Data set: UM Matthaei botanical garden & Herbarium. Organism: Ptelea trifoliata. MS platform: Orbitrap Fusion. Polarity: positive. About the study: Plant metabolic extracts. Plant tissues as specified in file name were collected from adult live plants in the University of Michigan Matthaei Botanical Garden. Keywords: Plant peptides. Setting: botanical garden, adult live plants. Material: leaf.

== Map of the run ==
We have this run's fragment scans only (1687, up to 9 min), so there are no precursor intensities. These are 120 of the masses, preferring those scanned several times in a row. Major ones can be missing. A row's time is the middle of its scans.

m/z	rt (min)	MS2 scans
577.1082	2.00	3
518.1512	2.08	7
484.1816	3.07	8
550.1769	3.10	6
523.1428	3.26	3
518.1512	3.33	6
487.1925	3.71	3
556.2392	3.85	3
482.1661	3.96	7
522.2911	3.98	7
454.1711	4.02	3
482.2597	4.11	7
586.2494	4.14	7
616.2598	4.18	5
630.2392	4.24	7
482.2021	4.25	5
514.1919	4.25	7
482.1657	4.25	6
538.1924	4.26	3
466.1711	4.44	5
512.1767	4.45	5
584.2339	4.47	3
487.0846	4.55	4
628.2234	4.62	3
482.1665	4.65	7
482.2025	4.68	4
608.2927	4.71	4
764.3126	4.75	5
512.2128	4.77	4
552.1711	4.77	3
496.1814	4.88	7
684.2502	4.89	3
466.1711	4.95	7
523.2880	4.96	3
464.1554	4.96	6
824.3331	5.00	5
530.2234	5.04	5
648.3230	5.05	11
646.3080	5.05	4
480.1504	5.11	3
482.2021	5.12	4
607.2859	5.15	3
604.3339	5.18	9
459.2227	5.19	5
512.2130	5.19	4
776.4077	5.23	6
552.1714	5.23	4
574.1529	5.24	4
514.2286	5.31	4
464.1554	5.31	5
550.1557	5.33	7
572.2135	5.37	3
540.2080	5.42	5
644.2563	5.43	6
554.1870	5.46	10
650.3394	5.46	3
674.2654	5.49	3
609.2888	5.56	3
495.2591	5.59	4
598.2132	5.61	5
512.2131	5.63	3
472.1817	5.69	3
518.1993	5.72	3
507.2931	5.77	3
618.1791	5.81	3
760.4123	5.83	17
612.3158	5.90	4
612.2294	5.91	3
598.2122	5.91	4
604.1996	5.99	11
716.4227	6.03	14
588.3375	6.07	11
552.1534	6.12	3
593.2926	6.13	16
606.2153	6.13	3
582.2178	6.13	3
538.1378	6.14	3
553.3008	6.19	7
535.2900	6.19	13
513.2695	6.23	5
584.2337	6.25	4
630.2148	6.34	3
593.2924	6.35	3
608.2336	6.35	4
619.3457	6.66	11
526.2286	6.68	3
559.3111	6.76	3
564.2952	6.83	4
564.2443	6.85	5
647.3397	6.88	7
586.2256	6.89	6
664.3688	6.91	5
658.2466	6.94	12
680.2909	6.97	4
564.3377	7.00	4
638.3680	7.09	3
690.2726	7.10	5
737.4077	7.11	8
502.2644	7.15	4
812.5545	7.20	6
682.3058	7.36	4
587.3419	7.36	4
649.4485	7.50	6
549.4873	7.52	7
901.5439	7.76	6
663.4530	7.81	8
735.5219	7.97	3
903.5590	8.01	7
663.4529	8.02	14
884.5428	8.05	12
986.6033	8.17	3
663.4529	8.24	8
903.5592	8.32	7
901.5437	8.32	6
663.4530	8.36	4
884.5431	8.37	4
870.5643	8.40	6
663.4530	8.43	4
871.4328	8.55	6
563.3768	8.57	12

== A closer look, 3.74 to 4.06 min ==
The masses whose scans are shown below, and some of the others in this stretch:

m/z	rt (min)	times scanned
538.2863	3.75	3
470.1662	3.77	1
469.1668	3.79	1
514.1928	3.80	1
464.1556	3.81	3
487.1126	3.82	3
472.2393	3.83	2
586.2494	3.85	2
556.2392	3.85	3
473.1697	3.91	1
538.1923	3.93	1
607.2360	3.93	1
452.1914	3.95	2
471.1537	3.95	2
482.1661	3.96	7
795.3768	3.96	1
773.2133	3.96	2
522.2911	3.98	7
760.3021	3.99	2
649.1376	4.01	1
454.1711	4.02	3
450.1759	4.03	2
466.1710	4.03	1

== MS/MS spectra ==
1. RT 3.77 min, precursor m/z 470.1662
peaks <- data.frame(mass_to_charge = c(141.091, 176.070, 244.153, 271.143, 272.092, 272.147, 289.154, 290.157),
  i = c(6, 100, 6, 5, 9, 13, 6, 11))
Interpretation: Ion formula C21H28NO11+; adduct and structure open. A better scan would help confirm this.
Peak formulas, by exact mass: 141.091: C8H13O2+; 176.070: C10H10NO2+; 272.092: C15H14NO4+ (loss of C6H14O7)

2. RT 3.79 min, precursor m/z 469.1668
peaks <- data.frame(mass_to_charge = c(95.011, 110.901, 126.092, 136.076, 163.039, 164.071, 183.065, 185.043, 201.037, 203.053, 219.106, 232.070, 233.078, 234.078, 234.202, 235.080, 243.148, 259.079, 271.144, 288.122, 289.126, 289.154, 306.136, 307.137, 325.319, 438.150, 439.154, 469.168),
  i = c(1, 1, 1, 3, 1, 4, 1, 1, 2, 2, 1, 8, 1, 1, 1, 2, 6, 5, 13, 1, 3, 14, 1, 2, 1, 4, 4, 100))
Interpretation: Best ion formula, uncertain: C20H30NaO11+. A better scan would help confirm this.

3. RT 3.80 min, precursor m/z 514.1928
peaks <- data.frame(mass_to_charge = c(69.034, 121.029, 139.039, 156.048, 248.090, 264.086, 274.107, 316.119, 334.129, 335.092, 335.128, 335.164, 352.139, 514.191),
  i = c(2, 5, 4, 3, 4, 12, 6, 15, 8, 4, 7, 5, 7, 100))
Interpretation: Best ion formula, uncertain: C23H32NO12+. A better scan would help confirm this.
Peak formulas, by exact mass: 69.034: C4H5O+; 121.029: C7H5O2+; 139.039: C7H7O3+; 264.086: C13H14NO5+; 274.107: C15H16NO4+; 316.119: C17H18NO5+ (loss of C6H14O7); 334.129: C17H20NO6+ (loss of C6H12O6); 335.092: C20H15O5+; 335.128: C21H19O4+; 335.164: C22H23O3+; 352.139: C17H22NO7+ (loss of C6H10O5); 514.191: precursor

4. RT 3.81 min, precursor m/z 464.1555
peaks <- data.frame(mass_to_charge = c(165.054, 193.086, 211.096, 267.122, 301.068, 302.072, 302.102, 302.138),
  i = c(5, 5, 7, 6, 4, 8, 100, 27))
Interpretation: Best ion formula, uncertain: C22H26NO10+.
Peak formulas, by exact mass: 165.054: C9H9O3+; 193.086: C11H13O3+; 211.096: C11H15O4+; 267.122: C14H19O5+ (loss of C8H7NO5); 302.102: C16H16NO5+ (loss of C6H10O5); 302.138: C17H20NO4+ (loss of C5H6O6)

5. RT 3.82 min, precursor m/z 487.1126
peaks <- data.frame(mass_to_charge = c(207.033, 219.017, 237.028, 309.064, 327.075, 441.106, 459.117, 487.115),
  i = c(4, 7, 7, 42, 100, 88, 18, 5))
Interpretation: Likely metal adduct ion.

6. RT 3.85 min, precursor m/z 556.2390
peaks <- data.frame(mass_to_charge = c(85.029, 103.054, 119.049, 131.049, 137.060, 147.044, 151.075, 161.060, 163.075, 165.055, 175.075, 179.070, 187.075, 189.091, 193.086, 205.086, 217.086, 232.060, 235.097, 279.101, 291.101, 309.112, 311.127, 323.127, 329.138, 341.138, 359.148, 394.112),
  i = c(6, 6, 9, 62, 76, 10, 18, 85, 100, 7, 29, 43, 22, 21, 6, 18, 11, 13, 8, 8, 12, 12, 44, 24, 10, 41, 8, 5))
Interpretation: Tentatively COc1cc(C(OC2OC(CO)C(O)C(O)C2O)C(CO)Oc2ccc(C=CCO)cc2OC)ccc1O or a related isomer (C26H34O12, [M+NH4]+).
Peak formulas, by exact mass: 85.029: C4H5O2+; 103.054: C8H7+; 119.049: C8H7O+; 131.049: C9H7O+; 137.060: C8H9O2+; 147.044: C9H7O2+; 151.075: C9H11O2+; 161.060: C10H9O2+; 163.075: C10H11O2+; 165.055: C9H9O3+; 175.075: C11H11O2+; 179.070: C10H11O3+; 187.075: C12H11O2+; 189.091: C12H13O2+; 193.086: C11H13O3+; 205.086: C12H13O3+; 217.086: C13H13O3+; 232.060: C12H10NO4+; 235.097: C13H15O4+; 279.101: C18H15O3+; 291.101: C19H15O3+; 329.138: C19H21O5+; 359.148: C20H23O6+ (loss of C6H15NO6); 394.112: C18H20NO9+ (loss of C8H18O3)

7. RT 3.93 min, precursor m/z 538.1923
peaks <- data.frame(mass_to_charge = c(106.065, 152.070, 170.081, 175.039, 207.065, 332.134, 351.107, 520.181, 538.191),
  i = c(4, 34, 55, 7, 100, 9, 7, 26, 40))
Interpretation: Likely formula C25H31NO12 ([M+H]+, ion C25H32NO12+).
Structure candidates for C25H31NO12 [M+H]+, most likely first: COc1cc(C=CC(=O)OCC2OC(OCc3cnc(C)c(O)c3CO)C(O)C(O)C2O)cc(OC)c1O (in silico): 19%; not listed: 81%
Peak formulas, by exact mass: 106.065: C7H8N+; 152.070: C8H10NO2+; 170.081: C8H12NO3+; 175.039: C10H7O3+; 207.065: C11H11O4+; 332.134: C14H22NO8+; 351.107: C17H19O8+ (loss of C8H13NO4); 520.181: C25H30NO11+ (loss of H2O); 538.191: precursor

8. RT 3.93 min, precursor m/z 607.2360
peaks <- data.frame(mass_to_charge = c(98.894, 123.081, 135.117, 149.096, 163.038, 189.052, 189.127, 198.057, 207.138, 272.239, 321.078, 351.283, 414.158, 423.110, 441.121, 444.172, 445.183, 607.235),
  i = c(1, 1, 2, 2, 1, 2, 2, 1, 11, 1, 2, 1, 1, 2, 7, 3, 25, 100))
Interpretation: Best ion formula, uncertain: C28H40NaO13+.
Peak formulas, by exact mass: 123.081: C8H11O+; 135.117: C10H15+; 149.096: C10H13O+; 189.052: C9H10NaO3+; 189.127: C13H17O+; 207.138: C13H19O2+; 321.078: C19H13O5+; 423.110: C14H24NaO13+ (loss of C14H16); 445.183: C22H30NaO8+ (loss of C6H10O5); 607.235: precursor

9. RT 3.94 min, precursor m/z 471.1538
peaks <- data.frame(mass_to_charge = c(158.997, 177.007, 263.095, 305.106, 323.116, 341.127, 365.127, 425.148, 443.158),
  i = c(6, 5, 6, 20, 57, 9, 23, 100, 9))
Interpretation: Losses from the precursor: CH2O2 to 425.148. Ranked ion formulas (unconfirmed): C19H27N4O8S+ 0.14. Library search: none.

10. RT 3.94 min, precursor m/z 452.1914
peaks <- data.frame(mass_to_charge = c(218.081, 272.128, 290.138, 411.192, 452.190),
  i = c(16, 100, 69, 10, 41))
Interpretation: Likely formula C22H29NO9 ([M+H]+, ion C22H30NO9+).
Peak formulas, by exact mass: 218.081: C12H12NO3+; 272.128: C16H18NO3+ (loss of C6H12O6); 290.138: C16H20NO4+ (loss of C6H10O5); 452.190: precursor

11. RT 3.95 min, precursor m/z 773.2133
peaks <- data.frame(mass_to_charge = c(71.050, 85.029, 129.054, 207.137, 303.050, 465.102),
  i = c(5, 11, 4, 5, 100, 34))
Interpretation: Likely formula C33H40O21 ([M+H]+, ion C33H41O21+).
Structure candidates for C33H40O21 [M+H]+, most likely first: CC1OC(OC2C(Oc3c(-c4ccc(O)c(O)c4)oc4cc(OC5OC(CO)C(O)C(O)C5O)cc(O)c4c3=O)OC(CO)C(O)C2O)C(O)C(O)C1O: 8%; CC1OC(OCC2OC(Oc3c(-c4ccc(O)cc4)oc4cc(O)c(OC5OC(CO)C(O)C(O)C5O)c(O)c4c3=O)C(O)C(O)C2O)C(O)C(O)C1O: 4%; CC1OC(OCC2OC(Oc3cc(O)c4c(=O)c(OC5OC(CO)C(O)C(O)C5O)c(-c5ccc(O)c(O)c5)oc4c3)C(O)C(O)C2O)C(O)C(O)C1O: 3%; not listed: 85%
Peak formulas, by exact mass: 71.050: C4H7O+; 85.029: C4H5O2+; 129.054: C6H9O3+; 207.137: C13H19O2+; 303.050: C15H11O7+; 465.102: C21H21O12+

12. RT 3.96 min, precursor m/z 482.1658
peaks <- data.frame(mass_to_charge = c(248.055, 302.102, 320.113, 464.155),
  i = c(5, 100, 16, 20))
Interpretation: Ion formula C22H28NO11+; adduct and structure open.
Peak formulas, by exact mass: 248.055: C12H10NO5+; 302.102: C16H16NO5+ (loss of C6H12O6); 320.113: C16H18NO6+ (loss of C6H10O5); 464.155: C22H26NO10+ (loss of H2O)

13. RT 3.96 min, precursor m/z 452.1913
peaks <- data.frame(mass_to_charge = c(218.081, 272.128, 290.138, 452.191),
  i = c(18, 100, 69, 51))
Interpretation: Likely formula C22H29NO9 ([M+H]+, ion C22H30NO9+).
Peak formulas, by exact mass: 218.081: C12H12NO3+; 272.128: C16H18NO3+ (loss of C6H12O6); 290.138: C16H20NO4+ (loss of C6H10O5); 452.191: precursor

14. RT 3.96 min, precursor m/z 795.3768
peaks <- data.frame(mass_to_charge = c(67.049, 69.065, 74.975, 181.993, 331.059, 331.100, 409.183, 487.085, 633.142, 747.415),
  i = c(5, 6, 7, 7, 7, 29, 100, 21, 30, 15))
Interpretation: Best ion formula, uncertain: C38H60NaO16+.
Peak formulas, by exact mass: 331.100: C12H20NaO9+; 409.183: C19H30NaO8+

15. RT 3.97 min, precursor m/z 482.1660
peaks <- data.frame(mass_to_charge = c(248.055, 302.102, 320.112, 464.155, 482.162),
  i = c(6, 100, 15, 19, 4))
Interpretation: Ion formula C22H28NO11+; adduct and structure open.
Peak formulas, by exact mass: 248.055: C12H10NO5+; 302.102: C16H16NO5+ (loss of C6H12O6); 320.112: C16H18NO6+ (loss of C6H10O5); 464.155: C22H26NO10+ (loss of H2O); 482.162: precursor

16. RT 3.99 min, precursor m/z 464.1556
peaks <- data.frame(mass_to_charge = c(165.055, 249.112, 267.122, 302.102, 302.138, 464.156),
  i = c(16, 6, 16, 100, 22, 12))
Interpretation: Best ion formula, uncertain: C22H26NO10+.
Peak formulas, by exact mass: 165.055: C9H9O3+; 249.112: C14H17O4+; 267.122: C14H19O5+ (loss of C8H7NO5); 302.102: C16H16NO5+ (loss of C6H10O5); 302.138: C17H20NO4+ (loss of C5H6O6); 464.156: precursor

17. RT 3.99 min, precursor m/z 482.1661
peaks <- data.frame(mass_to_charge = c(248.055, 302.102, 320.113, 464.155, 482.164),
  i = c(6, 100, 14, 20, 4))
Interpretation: Ion formula C22H28NO11+; adduct and structure open.
Peak formulas, by exact mass: 248.055: C12H10NO5+; 302.102: C16H16NO5+ (loss of C6H12O6); 320.113: C16H18NO6+ (loss of C6H10O5); 464.155: C22H26NO10+ (loss of H2O); 482.164: precursor

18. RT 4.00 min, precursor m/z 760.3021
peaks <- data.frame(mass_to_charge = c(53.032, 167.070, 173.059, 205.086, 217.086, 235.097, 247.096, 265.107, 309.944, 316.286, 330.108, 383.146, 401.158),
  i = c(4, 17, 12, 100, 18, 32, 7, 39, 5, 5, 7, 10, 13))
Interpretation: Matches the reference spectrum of Eleutheroside E. Formula C34H46O18, ion [M+NH4]+, structure COc1cc(C2OCC3C(c4cc(OC)c(OC5OC(CO)C(O)C(O)C5O)c(OC)c4)OCC23)cc(OC)c1OC1OC(CO)C(O)C(O)C1O. Regioisomers cannot be ruled out by MS2.
Peak formulas, by exact mass: 167.070: C9H11O3+; 173.059: C11H9O2+; 205.086: C12H13O3+; 217.086: C13H13O3+; 235.097: C13H15O4+; 247.096: C14H15O4+; 265.107: C14H17O5+

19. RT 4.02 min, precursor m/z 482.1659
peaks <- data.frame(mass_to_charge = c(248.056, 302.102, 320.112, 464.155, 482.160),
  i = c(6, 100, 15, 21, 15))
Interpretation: Ion formula C22H28NO11+; adduct and structure open.
Peak formulas, by exact mass: 248.056: C12H10NO5+; 302.102: C16H16NO5+ (loss of C6H12O6); 320.112: C16H18NO6+ (loss of C6H10O5); 464.155: C22H26NO10+ (loss of H2O)

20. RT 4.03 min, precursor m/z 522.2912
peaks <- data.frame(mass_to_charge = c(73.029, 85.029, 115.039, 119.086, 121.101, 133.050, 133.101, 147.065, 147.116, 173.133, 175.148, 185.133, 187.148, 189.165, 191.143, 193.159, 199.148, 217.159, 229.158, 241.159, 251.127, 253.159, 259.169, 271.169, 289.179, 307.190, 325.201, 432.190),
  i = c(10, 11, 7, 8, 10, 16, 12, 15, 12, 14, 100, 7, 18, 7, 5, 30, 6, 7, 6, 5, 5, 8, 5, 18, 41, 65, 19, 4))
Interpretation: Likely formula C24H40O11 ([M+NH4]+, ion C24H44NO11+).
Peak formulas, by exact mass: 73.029: C3H5O2+; 85.029: C4H5O2+; 115.039: C5H7O3+; 119.086: C9H11+; 121.101: C9H13+; 133.050: C5H9O4+; 133.101: C10H13+; 147.065: C6H11O4+; 147.116: C11H15+; 173.133: C13H17+; 175.148: C13H19+; 185.133: C14H17+; 187.148: C14H19+; 189.165: C14H21+; 191.143: C13H19O+; 193.159: C13H21O+; 199.148: C15H19+; 217.159: C15H21O+; 229.158: C16H21O+; 241.159: C17H21O+; 251.127: C14H19O4+; 253.159: C18H21O+; 259.169: C17H23O2+; 271.169: C18H23O2+; 325.201: C18H29O5+ (loss of C6H15NO6)

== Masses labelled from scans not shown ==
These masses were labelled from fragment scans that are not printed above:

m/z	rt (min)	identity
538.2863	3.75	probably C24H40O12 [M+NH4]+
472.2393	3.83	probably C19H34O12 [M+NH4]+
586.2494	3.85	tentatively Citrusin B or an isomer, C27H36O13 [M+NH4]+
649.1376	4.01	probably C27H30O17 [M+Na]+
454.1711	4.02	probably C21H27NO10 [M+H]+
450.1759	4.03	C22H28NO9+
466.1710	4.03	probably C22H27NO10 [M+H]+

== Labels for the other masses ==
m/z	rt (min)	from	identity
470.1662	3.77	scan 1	probably C21H28NO11+
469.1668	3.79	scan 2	tentatively C20H30NaO11+
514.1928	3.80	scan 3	tentatively C23H32NO12+
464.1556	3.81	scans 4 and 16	tentatively C22H26NO10+
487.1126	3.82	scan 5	probably a metal adduct ion
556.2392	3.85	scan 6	tentatively COc1cc(C(OC2OC(CO)C(O)C(O)C2O)C(CO)Oc2ccc(C=CCO)cc2OC)ccc1O or an isomer, C26H34O12 [M+NH4]+
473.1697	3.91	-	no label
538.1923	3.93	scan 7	probably C25H31NO12 [M+H]+
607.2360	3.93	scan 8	tentatively C28H40NaO13+
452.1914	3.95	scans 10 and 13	probably C22H29NO9 [M+H]+
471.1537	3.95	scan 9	no label
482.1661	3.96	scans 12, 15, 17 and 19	C22H28NO11+
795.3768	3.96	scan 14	tentatively C38H60NaO16+
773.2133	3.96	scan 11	probably C33H40O21 [M+H]+
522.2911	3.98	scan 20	probably C24H40O11 [M+NH4]+
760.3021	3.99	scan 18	putatively Eleutheroside E or an isomer, C34H46O18 [M+NH4]+